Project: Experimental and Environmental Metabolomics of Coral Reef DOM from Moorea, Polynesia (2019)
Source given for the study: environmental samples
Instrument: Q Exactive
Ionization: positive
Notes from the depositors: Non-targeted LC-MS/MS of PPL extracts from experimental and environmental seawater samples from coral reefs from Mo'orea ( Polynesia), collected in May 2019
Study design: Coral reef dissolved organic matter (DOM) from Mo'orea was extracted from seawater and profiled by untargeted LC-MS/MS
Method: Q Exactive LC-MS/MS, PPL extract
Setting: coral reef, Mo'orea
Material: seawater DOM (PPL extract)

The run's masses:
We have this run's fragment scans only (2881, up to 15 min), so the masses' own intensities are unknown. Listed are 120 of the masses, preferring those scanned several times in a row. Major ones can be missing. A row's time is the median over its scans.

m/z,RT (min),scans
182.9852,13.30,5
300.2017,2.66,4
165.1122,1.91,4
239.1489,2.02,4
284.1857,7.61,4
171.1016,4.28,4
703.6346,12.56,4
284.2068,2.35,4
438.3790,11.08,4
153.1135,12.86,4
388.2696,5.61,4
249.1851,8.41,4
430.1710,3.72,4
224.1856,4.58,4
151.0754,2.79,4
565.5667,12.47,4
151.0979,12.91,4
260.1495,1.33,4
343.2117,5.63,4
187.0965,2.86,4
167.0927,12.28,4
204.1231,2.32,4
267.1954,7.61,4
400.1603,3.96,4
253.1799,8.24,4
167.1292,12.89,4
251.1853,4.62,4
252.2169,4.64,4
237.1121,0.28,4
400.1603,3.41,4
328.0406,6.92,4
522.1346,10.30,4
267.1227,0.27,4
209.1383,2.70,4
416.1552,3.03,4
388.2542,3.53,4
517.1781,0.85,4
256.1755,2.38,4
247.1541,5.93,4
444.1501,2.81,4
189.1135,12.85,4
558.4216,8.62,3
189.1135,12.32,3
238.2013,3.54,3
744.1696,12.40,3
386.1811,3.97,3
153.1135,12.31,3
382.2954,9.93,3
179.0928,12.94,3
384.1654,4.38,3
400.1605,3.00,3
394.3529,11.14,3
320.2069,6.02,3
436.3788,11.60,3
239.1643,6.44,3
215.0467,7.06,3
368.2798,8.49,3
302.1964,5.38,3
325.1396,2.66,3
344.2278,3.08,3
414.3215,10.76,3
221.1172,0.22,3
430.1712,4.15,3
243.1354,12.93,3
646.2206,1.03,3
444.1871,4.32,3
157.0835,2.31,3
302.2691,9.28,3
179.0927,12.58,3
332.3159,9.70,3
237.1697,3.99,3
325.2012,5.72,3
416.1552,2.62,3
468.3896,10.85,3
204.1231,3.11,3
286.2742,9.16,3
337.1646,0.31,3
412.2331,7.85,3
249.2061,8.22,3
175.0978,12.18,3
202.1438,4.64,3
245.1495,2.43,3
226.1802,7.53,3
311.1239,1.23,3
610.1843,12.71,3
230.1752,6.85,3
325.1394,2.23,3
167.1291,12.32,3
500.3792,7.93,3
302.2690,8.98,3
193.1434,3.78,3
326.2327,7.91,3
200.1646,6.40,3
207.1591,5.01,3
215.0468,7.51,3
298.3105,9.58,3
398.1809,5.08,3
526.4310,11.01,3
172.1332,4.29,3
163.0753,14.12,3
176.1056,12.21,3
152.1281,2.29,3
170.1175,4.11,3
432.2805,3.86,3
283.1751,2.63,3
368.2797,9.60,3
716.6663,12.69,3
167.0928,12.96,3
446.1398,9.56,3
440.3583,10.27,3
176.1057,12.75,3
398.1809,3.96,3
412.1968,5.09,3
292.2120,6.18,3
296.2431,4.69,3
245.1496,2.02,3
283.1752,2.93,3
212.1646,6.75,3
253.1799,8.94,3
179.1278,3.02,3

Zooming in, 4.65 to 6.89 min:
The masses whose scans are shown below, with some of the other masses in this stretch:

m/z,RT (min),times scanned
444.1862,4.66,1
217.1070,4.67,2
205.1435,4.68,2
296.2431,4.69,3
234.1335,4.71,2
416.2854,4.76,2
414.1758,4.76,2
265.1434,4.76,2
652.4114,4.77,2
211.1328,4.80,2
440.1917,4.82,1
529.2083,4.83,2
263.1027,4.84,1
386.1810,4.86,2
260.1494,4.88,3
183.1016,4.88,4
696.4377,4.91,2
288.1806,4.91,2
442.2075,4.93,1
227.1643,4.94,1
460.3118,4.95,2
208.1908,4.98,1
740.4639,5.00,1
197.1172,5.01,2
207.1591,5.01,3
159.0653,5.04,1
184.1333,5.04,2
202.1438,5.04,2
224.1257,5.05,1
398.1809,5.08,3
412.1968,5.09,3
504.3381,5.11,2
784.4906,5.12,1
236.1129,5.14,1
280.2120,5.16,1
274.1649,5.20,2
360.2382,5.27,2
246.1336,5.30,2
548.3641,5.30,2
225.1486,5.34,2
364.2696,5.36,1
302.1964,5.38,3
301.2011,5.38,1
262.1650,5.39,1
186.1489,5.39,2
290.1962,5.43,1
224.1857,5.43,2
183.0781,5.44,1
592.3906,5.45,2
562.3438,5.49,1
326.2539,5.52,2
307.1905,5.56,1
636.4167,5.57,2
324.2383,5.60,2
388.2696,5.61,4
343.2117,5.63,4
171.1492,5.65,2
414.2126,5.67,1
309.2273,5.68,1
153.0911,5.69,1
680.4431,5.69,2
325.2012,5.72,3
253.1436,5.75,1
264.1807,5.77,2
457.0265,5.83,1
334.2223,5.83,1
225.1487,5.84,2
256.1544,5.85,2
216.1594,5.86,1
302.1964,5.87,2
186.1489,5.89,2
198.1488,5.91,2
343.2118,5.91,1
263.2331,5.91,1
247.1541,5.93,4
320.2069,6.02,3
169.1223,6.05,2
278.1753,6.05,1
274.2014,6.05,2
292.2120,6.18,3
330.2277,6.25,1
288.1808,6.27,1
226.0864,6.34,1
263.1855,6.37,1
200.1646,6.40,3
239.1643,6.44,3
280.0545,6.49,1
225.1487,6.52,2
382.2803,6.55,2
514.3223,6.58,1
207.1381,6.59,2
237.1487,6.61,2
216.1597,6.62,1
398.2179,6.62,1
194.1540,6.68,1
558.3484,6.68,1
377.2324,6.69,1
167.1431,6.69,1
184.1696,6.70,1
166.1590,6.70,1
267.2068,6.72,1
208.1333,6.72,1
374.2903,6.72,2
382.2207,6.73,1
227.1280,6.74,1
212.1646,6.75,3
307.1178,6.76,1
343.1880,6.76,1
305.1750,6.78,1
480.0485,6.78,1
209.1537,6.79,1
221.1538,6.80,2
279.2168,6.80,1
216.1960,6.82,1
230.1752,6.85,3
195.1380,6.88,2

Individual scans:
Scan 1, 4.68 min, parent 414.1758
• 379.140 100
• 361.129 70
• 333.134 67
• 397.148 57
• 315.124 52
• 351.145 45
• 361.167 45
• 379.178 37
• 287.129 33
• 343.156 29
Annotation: Ion C19H28NO9+, likely [M+NH4]+ of C19H24O9; structure open.
Peak formulas, by exact mass:
379.140 C19H23O8+
361.129 C19H21O7+
333.134 C18H21O6+
315.124 C18H19O5+

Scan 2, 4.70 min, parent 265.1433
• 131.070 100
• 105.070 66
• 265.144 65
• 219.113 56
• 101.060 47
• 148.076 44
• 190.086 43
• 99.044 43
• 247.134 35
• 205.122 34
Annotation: Ion C15H21O4+, likely [M+H]+ of C15H20O4; structure open.
Peak formulas, by exact mass:
265.144 C15H21O4+ (precursor)
247.134 C15H19O3+
205.122 C13H17O2+
131.070 C6H11O3+
105.070 C8H9+
101.060 C5H9O2+
99.044 C5H7O2+

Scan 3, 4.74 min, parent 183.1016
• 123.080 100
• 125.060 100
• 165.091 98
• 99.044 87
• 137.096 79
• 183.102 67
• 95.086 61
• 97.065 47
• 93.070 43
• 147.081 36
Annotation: Ion formula C10H15O3+; adduct and structure open.
Peak formulas, by exact mass:
183.102 C10H15O3+ (precursor)
165.091 C10H13O2+
147.081 C10H11O+
137.096 C9H13O+
125.060 C7H9O2+
99.044 C5H7O2+
97.065 C6H9O+
95.086 C7H11+
93.070 C7H9+

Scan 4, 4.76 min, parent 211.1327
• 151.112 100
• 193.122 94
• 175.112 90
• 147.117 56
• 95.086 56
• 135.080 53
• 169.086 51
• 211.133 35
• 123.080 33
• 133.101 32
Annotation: Ion C12H19O3+, likely [M+H]+ of C12H18O3; structure open.
Peak formulas, by exact mass:
211.133 C12H19O3+ (precursor)
193.122 C12H17O2+
175.112 C12H15O+
169.086 C9H13O3+
151.112 C10H15O+
147.117 C11H15+
135.080 C9H11O+
133.101 C10H13+
95.086 C7H11+

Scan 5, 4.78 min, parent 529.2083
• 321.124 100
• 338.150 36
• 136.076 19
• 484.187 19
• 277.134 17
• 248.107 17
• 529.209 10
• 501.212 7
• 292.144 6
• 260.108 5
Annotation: Ion C29H29N4O6+, likely [M+H]+ of C29H28N4O6; structure open. Class: Carboxylic acids and derivatives.
Peak formulas, by exact mass:
529.209 C29H29N4O6+ (precursor)
501.212 C28H29N4O5+
484.187 C28H26N3O5+
338.150 C19H20N3O3+
321.124 C19H17N2O3+
292.144 C18H18N3O+
277.134 C18H17N2O+
260.108 C18H14NO+
248.107 C17H14NO+
136.076 C8H10NO+
Chance of each structure for C29H28N4O6 [M+H]+:
NC1Cc2ccc(O)c(c2)-c2ccc3[nH]cc(c3c2)CC(C(=O)O)NC(=O)C(Cc2ccc(O)cc2)NC1=O (in silico): 7%
NC1Cc2ccc(O)c(c2)-n2cc(c3ccccc32)CC(C(=O)O)NC(=O)C(Cc2ccc(O)cc2)NC1=O: 5%
none of these: 88%

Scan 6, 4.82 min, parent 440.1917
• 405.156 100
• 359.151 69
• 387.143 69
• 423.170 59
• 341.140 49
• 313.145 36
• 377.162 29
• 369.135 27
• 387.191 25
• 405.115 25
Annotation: Ion C21H30NO9+, likely [M+NH4]+ of C21H26O9; structure open.

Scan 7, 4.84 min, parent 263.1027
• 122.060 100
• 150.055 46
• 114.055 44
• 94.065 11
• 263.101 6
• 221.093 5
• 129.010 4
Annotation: Tentatively Pukeleimide E, C=C1CC(=CC(=O)N2CC(OC)=CC2=O)N(C)C1=O (C13H14N2O4, [M+H]+).
Peak formulas, by exact mass:
263.101 C13H15N2O4+ (precursor)
150.055 C8H8NO2+
122.060 C7H8NO+
114.055 C5H8NO2+
94.065 C6H8N+
Chance of each structure for C13H14N2O4 [M+H]+:
Pukeleimide E, C=C1CC(=CC(=O)N2CC(OC)=CC2=O)N(C)C1=O: 64%
none of these: 36%

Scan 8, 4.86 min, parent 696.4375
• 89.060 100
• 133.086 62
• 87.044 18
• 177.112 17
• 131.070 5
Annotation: [M+NH4]+ of C30H62O16, probably HO-PEG15-OH, OCCOCCOCCOCCOCCOCCOCCOCCOCCOCCOCCOCCOCCOCCOCCO. Class: Organooxygen compounds.
Peak formulas, by exact mass:
177.112 C8H17O4+
133.086 C6H13O3+
131.070 C6H11O3+
89.060 C4H9O2+
87.044 C4H7O2+
Chance of each structure for C30H62O16 [M+NH4]+:
HO-PEG15-OH, OCCOCCOCCOCCOCCOCCOCCOCCOCCOCCOCCOCCOCCOCCOCCO: 89%
none of these: 11%

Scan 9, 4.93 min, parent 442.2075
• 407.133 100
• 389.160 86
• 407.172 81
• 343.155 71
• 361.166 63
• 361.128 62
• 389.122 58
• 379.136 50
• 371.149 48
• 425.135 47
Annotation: Ion formula C21H32NO9+; adduct and structure open.
Peak formulas, by exact mass:
389.160 C21H25O7+
371.149 C21H23O6+
361.166 C20H25O6+
361.128 C19H21O7+
343.155 C20H23O5+

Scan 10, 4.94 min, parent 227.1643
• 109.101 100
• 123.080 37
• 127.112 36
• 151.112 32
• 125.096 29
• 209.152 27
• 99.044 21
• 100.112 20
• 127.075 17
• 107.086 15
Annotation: Ion C13H23O3+, likely [M+H]+ of C13H22O3; structure open.
Peak formulas, by exact mass:
151.112 C10H15O+
127.112 C8H15O+
127.075 C7H11O2+
125.096 C8H13O+
109.101 C8H13+
107.086 C8H11+
99.044 C5H7O2+
Chance of each structure for C13H22O3 [M+H]+:
6,6-dimethyl-2,5,10-undecanetrione, CC(=O)CCCC(C)(C)C(=O)CCC(C)=O: 19%
none of these: 81%

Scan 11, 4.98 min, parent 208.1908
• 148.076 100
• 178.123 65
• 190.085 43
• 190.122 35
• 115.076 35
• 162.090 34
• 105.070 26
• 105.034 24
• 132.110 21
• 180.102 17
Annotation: Best ion formula, uncertain: C10H26NO3+. This spectrum alone may not be enough to confirm it. Some main peaks are unassigned, so the spectrum may be mixed.

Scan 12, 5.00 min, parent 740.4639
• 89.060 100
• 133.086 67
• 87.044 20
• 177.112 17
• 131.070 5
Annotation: [M+NH4]+ of C32H66O17, probably HO-PEG16-OH, OCCOCCOCCOCCOCCOCCOCCOCCOCCOCCOCCOCCOCCOCCOCCOCCO. Class: Organooxygen compounds.
Peak formulas, by exact mass:
177.112 C8H17O4+
133.086 C6H13O3+
131.070 C6H11O3+
89.060 C4H9O2+
87.044 C4H7O2+
Chance of each structure for C32H66O17 [M+NH4]+:
HO-PEG16-OH, OCCOCCOCCOCCOCCOCCOCCOCCOCCOCCOCCOCCOCCOCCOCCOCCO: 84%
none of these: 16%

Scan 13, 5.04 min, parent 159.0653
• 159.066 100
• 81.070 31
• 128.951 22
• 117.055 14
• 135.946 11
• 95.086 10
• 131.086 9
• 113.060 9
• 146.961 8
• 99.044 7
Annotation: Ion C7H11O4+, likely [M+H]+ of C7H10O4; structure open.

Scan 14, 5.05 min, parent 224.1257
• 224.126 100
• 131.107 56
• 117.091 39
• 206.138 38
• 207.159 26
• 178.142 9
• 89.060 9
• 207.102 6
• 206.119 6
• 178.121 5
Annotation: Ion formula C10H19NNaO3+; adduct and structure open. This ion alone may not settle the call.
Peak formulas, by exact mass:
224.126 C10H19NNaO3+ (precursor)
131.107 C7H15O2+
117.091 C6H13O2+
89.060 C4H9O2+

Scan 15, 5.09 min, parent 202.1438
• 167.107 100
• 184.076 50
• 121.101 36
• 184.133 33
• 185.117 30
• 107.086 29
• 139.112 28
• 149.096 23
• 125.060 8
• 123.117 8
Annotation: Precursor loses NH3 to 185.117, H2O to 184.133, H2O + NH3 to 167.107. By mass alone: 139.112 C9H15O+, 123.117 C9H15+.

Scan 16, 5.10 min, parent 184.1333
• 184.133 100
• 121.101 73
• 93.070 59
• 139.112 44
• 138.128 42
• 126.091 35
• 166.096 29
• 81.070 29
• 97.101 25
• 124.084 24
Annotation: Ion C10H18NO2+, likely [M+H]+ of C10H17NO2; structure open.
Peak formulas, by exact mass:
184.133 C10H18NO2+ (precursor)
139.112 C9H15O+
138.128 C9H16N+
126.091 C7H12NO+
97.101 C7H13+
93.070 C7H9+
81.070 C6H9+

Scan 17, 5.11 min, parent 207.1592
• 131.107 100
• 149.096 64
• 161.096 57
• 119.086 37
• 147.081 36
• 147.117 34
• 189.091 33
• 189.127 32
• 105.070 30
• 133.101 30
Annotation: Ion C10H23O4+, likely [M+H]+ of C10H22O4; structure open.

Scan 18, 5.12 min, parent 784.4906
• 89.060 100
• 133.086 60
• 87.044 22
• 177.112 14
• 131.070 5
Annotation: [M+NH4]+ of C34H70O18, probably HO-PEG17-OH, OCCOCCOCCOCCOCCOCCOCCOCCOCCOCCOCCOCCOCCOCCOCCOCCOCCO. Class: Organooxygen compounds.
Peak formulas, by exact mass:
177.112 C8H17O4+
133.086 C6H13O3+
131.070 C6H11O3+
89.060 C4H9O2+
87.044 C4H7O2+
Chance of each structure for C34H70O18 [M+NH4]+:
HO-PEG17-OH, OCCOCCOCCOCCOCCOCCOCCOCCOCCOCCOCCOCCOCCOCCOCCOCCOCCO: 87%
none of these: 13%

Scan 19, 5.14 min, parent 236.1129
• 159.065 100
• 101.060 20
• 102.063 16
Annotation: [M+NH4]+ of C9H14O6, probably triacetin, CC(=O)OCC(COC(C)=O)OC(C)=O.
Peak formulas, by exact mass:
159.065 C7H11O4+
101.060 C5H9O2+
Chance of each structure for C9H14O6 [M+NH4]+:
triacetin, CC(=O)OCC(COC(C)=O)OC(C)=O: 73%
1,1-diacetyloxypropan-2-yl acetate, CC(=O)OC(C)C(OC(C)=O)OC(C)=O: 6%
none of these: 21%

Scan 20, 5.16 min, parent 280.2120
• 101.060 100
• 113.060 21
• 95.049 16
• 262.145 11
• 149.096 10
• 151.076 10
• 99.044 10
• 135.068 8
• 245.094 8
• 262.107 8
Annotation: Ion C13H30NO5+, likely [M+NH4]+ of C13H26O5; structure open. This scan alone may not settle the call.
Peak formulas, by exact mass:
151.076 C9H11O2+
149.096 C10H13O+
113.060 C6H9O2+
101.060 C5H9O2+
99.044 C5H7O2+
95.049 C6H7O+

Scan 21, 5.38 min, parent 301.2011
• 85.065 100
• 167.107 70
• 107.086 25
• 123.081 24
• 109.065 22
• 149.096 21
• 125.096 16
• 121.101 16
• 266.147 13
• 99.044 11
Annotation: Ion formula C16H29O5+; adduct and structure open. This ion alone may not settle the call.
Peak formulas, by exact mass:
167.107 C10H15O2+
149.096 C10H13O+
125.096 C8H13O+
109.065 C7H9O+
107.086 C8H11+
99.044 C5H7O2+
85.065 C5H9O+

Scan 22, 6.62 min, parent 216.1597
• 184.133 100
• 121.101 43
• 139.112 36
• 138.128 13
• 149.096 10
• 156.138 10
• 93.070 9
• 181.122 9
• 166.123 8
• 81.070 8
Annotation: Ion formula C11H22NO3+; adduct and structure open. Class: Fatty Acyls.
Peak formulas, by exact mass:
184.133 C10H18NO2+
181.122 C11H17O2+
166.123 C10H16NO+
156.138 C9H18NO+
149.096 C10H13O+
139.112 C9H15O+
138.128 C9H16N+
93.070 C7H9+
81.070 C6H9+

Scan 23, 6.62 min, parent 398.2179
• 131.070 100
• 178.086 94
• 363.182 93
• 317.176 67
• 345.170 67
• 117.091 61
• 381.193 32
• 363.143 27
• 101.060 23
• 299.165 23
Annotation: Ion formula C20H32NO7+; adduct and structure open.
Peak formulas, by exact mass:
345.170 C20H25O5+
299.165 C19H23O3+
178.086 C10H12NO2+
131.070 C6H11O3+
117.091 C6H13O2+
101.060 C5H9O2+

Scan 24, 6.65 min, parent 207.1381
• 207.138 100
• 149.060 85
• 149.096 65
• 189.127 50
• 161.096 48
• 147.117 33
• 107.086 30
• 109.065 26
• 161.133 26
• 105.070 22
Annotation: Ion formula C13H19O2+; adduct and structure open.
Peak formulas, by exact mass:
207.138 C13H19O2+ (precursor)
189.127 C13H17O+
161.133 C12H17+
161.096 C11H13O+
149.096 C10H13O+
149.060 C9H9O2+
147.117 C11H15+
109.065 C7H9O+
107.086 C8H11+
105.070 C8H9+
Chance of each structure for C13H18O2 [M+H]+:
3,5,5-trimethyl-4-[(E)-3-oxobut-1-enyl]cyclohex-3-en-1-one, CC(=O)C=CC1=C(C)CC(=O)CC1(C)C: 7%
4-Oxo-b-ionone, CC(=O)C=CC1=C(C)C(=O)CCC1(C)C: 4%
none of these: 89%

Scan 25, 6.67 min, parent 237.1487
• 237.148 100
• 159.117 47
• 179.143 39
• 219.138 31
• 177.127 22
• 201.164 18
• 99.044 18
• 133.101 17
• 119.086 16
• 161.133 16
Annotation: Ion C14H21O3+, likely [M+H]+ of C14H20O3; structure open.
Peak formulas, by exact mass:
237.148 C14H21O3+ (precursor)
219.138 C14H19O2+
179.143 C12H19O+
177.127 C12H17O+
161.133 C12H17+
159.117 C12H15+
133.101 C10H13+
119.086 C9H11+
99.044 C5H7O2+

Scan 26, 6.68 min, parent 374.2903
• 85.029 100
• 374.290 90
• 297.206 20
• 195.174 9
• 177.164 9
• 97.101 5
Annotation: [M+H]+ of CAR 13:0;O, C20H39NO5 (rule-based lipid annotation).
Peak formulas, by exact mass:
374.290 C20H40NO5+ (precursor)
297.206 C17H29O4+
195.174 C13H23O+
177.164 C13H21+
97.101 C7H13+
85.029 C4H5O2+

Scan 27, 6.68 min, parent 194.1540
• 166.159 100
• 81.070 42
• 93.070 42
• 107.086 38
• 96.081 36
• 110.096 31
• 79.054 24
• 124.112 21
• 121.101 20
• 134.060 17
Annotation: Ion formula C12H20NO+; adduct and structure open.
Peak formulas, by exact mass:
166.159 C11H20N+
124.112 C8H14N+
110.096 C7H12N+
107.086 C8H11+
96.081 C6H10N+
93.070 C7H9+
81.070 C6H9+
79.054 C6H7+

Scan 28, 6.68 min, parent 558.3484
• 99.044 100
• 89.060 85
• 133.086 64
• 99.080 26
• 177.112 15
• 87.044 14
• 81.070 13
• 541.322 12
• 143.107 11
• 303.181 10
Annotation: Ion C25H52NO12+, likely [M+NH4]+ of C25H48O12; structure open.
Peak formulas, by exact mass:
541.322 C25H49O12+
303.181 C15H27O6+
177.112 C8H17O4+
143.107 C8H15O2+
133.086 C6H13O3+
99.080 C6H11O+
99.044 C5H7O2+
89.060 C4H9O2+
87.044 C4H7O2+
81.070 C6H9+

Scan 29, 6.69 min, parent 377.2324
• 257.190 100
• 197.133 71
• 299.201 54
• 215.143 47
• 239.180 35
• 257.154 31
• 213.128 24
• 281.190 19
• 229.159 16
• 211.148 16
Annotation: Ion formula C22H33O5+; adduct and structure open.
Peak formulas, by exact mass:
299.201 C20H27O2+
281.190 C20H25O+
257.190 C18H25O+
257.154 C17H21O2+
239.180 C18H23+
229.159 C16H21O+
215.143 C15H19O+
213.128 C15H17O+
211.148 C16H19+
197.133 C15H17+

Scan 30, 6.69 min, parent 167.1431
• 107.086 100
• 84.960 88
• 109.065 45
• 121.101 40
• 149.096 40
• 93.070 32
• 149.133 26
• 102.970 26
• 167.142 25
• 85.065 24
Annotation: Ion formula C11H19O+; adduct and structure open. May be an in-source fragment.
Peak formulas, by exact mass:
167.142 C11H19O+ (precursor)
149.133 C11H17+
109.065 C7H9O+
107.086 C8H11+
93.070 C7H9+
85.065 C5H9O+

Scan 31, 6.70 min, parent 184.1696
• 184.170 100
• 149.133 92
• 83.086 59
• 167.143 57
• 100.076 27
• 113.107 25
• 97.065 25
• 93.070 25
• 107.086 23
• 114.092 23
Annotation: Ion formula C11H22NO+; adduct and structure open.
Peak formulas, by exact mass:
184.170 C11H22NO+ (precursor)
167.143 C11H19O+
149.133 C11H17+
114.092 C6H12NO+
107.086 C8H11+
100.076 C5H10NO+
97.065 C6H9O+
93.070 C7H9+
83.086 C6H11+

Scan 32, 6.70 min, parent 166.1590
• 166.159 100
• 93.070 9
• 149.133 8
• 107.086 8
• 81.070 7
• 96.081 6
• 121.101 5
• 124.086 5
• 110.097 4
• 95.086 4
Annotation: Ion formula C11H20N+; adduct and structure open.
Peak formulas, by exact mass:
166.159 C11H20N+ (precursor)
149.133 C11H17+
110.097 C7H12N+
107.086 C8H11+
96.081 C6H10N+
95.086 C7H11+
93.070 C7H9+
81.070 C6H9+

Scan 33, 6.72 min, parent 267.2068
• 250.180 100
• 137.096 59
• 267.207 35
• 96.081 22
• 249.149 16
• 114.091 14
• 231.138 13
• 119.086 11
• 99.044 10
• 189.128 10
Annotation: Ion formula C15H27N2O2+; adduct and structure open.
Peak formulas, by exact mass:
267.207 C15H27N2O2+ (precursor)
250.180 C15H24NO2+
189.128 C13H17O+
137.096 C9H13O+
119.086 C9H11+
114.091 C6H12NO+
99.044 C5H7O2+
96.081 C6H10N+

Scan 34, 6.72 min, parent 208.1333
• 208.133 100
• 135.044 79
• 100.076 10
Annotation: Ion formula C12H18NO2+; adduct and structure open.
Peak formulas, by exact mass:
208.133 C12H18NO2+ (precursor)
135.044 C8H7O2+
100.076 C5H10NO+

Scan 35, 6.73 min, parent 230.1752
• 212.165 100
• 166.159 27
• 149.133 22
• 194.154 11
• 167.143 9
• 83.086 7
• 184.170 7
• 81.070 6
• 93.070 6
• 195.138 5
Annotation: Ion C12H24NO3+, likely [M+H]+ of C12H23NO3; structure open. Class: Fatty Acyls.
Peak formulas, by exact mass:
212.165 C12H22NO2+
195.138 C12H19O2+
194.154 C12H20NO+
184.170 C11H22NO+
167.143 C11H19O+
166.159 C11H20N+
149.133 C11H17+
93.070 C7H9+
83.086 C6H11+
81.070 C6H9+
Chance of each structure for C12H23NO3 [M+H]+:
12-amino-12-oxododecanoic acid, NC(=O)CCCCCCCCCCC(=O)O (in silico): 21%
none of these: 79%

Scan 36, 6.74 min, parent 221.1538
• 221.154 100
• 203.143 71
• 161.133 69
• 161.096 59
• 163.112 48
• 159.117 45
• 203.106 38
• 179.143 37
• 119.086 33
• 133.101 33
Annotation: Ion formula C14H21O2+; adduct and structure open.
Peak formulas, by exact mass:
221.154 C14H21O2+ (precursor)
203.143 C14H19O+
179.143 C12H19O+
163.112 C11H15O+
161.133 C12H17+
161.096 C11H13O+
159.117 C12H15+
133.101 C10H13+
119.086 C9H11+

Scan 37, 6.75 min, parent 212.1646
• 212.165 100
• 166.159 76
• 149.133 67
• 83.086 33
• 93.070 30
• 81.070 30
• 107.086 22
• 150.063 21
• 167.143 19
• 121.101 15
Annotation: Ion formula C12H22NO2+; adduct and structure open.
Peak formulas, by exact mass:
212.165 C12H22NO2+ (precursor)
167.143 C11H19O+
166.159 C11H20N+
149.133 C11H17+
107.086 C8H11+
93.070 C7H9+
83.086 C6H11+
81.070 C6H9+

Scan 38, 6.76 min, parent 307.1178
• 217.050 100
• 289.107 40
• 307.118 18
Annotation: Ion C16H19O6+, likely [M+H]+ of C16H18O6; structure open.
Peak formulas, by exact mass:
307.118 C16H19O6+ (precursor)
289.107 C16H17O5+
217.050 C12H9O4+

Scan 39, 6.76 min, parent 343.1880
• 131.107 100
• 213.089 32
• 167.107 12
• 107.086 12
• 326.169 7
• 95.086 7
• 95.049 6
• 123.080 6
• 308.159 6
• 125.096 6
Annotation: Best ion formula, uncertain: C19H28NaO4+. This ion alone may not settle the call.
Peak formulas, by exact mass:
213.089 C12H14NaO2+
167.107 C10H15O2+
131.107 C7H15O2+
125.096 C8H13O+
107.086 C8H11+
95.086 C7H11+
95.049 C6H7O+

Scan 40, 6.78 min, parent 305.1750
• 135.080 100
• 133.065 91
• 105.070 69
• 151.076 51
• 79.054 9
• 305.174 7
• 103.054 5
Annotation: Ion formula C18H25O4+; adduct and structure open.
Peak formulas, by exact mass:
305.174 C18H25O4+ (precursor)
151.076 C9H11O2+
135.080 C9H11O+
133.065 C9H9O+
105.070 C8H9+
103.054 C8H7+
79.054 C6H7+

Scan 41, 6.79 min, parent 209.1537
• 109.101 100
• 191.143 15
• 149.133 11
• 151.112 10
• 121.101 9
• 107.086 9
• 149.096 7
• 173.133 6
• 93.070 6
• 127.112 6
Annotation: Ion formula C13H21O2+; adduct and structure open.
Peak formulas, by exact mass:
191.143 C13H19O+
173.133 C13H17+
151.112 C10H15O+
149.133 C11H17+
149.096 C10H13O+
127.112 C8H15O+
109.101 C8H13+
107.086 C8H11+
93.070 C7H9+

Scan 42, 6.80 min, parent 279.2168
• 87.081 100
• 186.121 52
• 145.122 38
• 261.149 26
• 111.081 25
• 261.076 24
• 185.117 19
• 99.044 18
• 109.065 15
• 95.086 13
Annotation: Ion C14H31O5+, likely [M+H]+ of C14H30O5; structure open.
Peak formulas, by exact mass:
145.122 C8H17O2+
111.081 C7H11O+
109.065 C7H9O+
99.044 C5H7O2+
95.086 C7H11+
87.081 C5H11O+
Chance of each structure for C14H30O5 [M+H]+:
CCOCC(C)OCC(C)OCC(C)OCC(C)O: 12%
2-[2-[2-(2-ethoxypropoxy)propoxy]propoxy]propan-1-ol, CCOC(C)COC(C)COC(C)COC(C)CO: 10%
none of these: 78%

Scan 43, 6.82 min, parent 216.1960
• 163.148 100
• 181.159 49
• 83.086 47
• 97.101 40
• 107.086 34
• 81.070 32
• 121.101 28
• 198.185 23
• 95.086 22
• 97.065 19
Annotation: Ion formula C12H26NO2+; adduct and structure open.
Peak formulas, by exact mass:
198.185 C12H24NO+
181.159 C12H21O+
163.148 C12H19+
107.086 C8H11+
97.101 C7H13+
97.065 C6H9O+
95.086 C7H11+
83.086 C6H11+
81.070 C6H9+

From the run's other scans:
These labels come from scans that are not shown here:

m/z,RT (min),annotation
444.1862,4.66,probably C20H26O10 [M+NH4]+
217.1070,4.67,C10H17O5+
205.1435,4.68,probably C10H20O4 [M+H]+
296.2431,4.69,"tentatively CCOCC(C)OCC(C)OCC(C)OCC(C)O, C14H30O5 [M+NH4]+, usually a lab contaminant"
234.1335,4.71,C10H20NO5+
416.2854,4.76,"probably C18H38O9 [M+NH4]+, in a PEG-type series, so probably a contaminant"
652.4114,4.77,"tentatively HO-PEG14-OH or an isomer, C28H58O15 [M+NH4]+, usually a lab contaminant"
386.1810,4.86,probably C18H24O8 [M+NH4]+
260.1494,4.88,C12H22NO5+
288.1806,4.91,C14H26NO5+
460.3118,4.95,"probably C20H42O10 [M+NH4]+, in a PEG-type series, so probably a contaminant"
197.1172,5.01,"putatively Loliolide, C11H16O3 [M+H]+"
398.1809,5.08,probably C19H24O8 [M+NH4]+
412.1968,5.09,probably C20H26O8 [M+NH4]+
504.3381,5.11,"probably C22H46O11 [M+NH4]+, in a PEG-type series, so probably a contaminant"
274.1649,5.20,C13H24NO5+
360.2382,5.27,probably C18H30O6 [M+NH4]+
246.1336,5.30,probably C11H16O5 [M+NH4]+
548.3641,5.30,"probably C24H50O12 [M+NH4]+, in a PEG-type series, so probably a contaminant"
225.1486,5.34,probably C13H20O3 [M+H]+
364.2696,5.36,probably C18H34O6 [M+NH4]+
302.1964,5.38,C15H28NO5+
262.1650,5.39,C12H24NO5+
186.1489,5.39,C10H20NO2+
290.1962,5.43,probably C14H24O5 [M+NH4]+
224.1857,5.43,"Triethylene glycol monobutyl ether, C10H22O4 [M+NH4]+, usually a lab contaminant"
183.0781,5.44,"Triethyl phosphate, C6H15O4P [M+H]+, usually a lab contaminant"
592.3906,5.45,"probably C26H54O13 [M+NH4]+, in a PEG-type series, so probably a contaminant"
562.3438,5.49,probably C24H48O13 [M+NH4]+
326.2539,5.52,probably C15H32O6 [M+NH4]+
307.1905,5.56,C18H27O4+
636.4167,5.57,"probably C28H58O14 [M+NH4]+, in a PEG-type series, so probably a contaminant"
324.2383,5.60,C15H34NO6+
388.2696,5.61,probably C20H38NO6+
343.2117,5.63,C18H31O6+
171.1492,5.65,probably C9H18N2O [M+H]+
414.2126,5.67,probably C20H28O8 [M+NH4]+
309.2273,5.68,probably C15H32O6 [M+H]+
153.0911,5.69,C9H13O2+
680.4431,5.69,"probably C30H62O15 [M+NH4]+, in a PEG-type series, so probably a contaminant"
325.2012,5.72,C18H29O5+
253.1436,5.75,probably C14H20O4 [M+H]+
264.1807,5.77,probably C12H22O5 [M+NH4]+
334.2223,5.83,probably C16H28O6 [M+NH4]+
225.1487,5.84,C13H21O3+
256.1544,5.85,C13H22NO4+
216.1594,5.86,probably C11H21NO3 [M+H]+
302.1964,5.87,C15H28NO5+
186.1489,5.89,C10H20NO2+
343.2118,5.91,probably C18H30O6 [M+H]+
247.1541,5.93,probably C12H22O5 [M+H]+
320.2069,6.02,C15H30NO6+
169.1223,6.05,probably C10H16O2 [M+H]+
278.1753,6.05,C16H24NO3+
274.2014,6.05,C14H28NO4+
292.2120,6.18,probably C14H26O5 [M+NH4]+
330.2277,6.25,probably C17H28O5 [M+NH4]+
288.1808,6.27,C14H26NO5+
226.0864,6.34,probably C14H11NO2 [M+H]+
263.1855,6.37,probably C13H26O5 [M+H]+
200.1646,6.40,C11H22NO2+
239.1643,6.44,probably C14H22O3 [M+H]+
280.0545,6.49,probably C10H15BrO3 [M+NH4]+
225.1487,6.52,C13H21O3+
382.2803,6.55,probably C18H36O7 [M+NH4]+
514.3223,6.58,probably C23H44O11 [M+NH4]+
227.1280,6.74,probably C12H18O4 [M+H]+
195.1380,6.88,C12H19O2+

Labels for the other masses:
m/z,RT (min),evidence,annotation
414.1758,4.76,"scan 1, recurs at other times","probably C19H24O9 [M+NH4]+ (perhaps background, or a peak's tail)"
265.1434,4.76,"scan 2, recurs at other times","probably C15H20O4 [M+H]+ (perhaps background, or a peak's tail)"
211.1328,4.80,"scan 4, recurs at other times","probably C12H18O3 [M+H]+ (perhaps background, or a peak's tail)"
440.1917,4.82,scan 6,probably C21H26O9 [M+NH4]+
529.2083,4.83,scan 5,probably C29H28N4O6 [M+H]+
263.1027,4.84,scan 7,"tentatively Pukeleimide E, C13H14N2O4 [M+H]+"
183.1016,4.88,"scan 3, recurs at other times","C10H15O3+ (perhaps background, or a peak's tail)"
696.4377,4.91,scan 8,"likely HO-PEG15-OH, C30H62O16 [M+NH4]+, usually a lab contaminant"
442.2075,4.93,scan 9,C21H32NO9+
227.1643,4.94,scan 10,probably C13H22O3 [M+H]+
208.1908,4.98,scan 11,tentatively C10H26NO3+ (the spectrum may be mixed)
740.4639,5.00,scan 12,"likely HO-PEG16-OH, C32H66O17 [M+NH4]+, usually a lab contaminant"
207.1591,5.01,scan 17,probably C10H22O4 [M+H]+
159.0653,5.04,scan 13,probably C7H10O4 [M+H]+
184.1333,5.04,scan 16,probably C10H17NO2 [M+H]+
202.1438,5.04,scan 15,not assigned
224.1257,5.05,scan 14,probably C10H19NNaO3+
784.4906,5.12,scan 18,"likely HO-PEG17-OH, C34H70O18 [M+NH4]+, usually a lab contaminant"
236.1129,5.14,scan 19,"likely triacetin, C9H14O6 [M+NH4]+"
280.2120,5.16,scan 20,probably C13H26O5 [M+NH4]+
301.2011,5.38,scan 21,probably C16H29O5+
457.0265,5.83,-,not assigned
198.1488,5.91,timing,probably [M+H-H2O]+ of the molecule that gives 216.1594 (C11H21NO3)
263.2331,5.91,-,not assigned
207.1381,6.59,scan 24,C13H19O2+
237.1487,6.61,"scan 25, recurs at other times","probably C14H20O3 [M+H]+ (perhaps background, or a peak's tail)"
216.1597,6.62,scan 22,C11H22NO3+
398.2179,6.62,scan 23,C20H32NO7+
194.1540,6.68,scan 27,C12H20NO+
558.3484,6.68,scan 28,probably C25H48O12 [M+NH4]+
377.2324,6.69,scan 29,C22H33O5+
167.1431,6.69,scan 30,C11H19O+
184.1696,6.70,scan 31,C11H22NO+
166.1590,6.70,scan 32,C11H20N+
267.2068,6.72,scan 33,C15H27N2O2+
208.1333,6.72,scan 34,C12H18NO2+
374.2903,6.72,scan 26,"CAR 13:0;O, C20H39NO5 [M+H]+"
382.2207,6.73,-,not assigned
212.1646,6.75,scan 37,C12H22NO2+
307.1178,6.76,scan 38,probably C16H18O6 [M+H]+
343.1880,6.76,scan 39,tentatively C19H28NaO4+
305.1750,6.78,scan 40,C18H25O4+
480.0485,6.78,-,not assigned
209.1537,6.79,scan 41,C13H21O2+
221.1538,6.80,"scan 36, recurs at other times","C14H21O2+ (perhaps background, or a peak's tail)"
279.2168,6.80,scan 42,probably C14H30O5 [M+H]+
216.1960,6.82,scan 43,C12H26NO2+
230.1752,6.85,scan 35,probably C12H23NO3 [M+H]+

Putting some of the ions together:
- At 5.86 min, 2 masses probably come from one molecule, C11H21NO3: 216.1594 [M+H]+ and 198.1488 [M+H-H2O]+.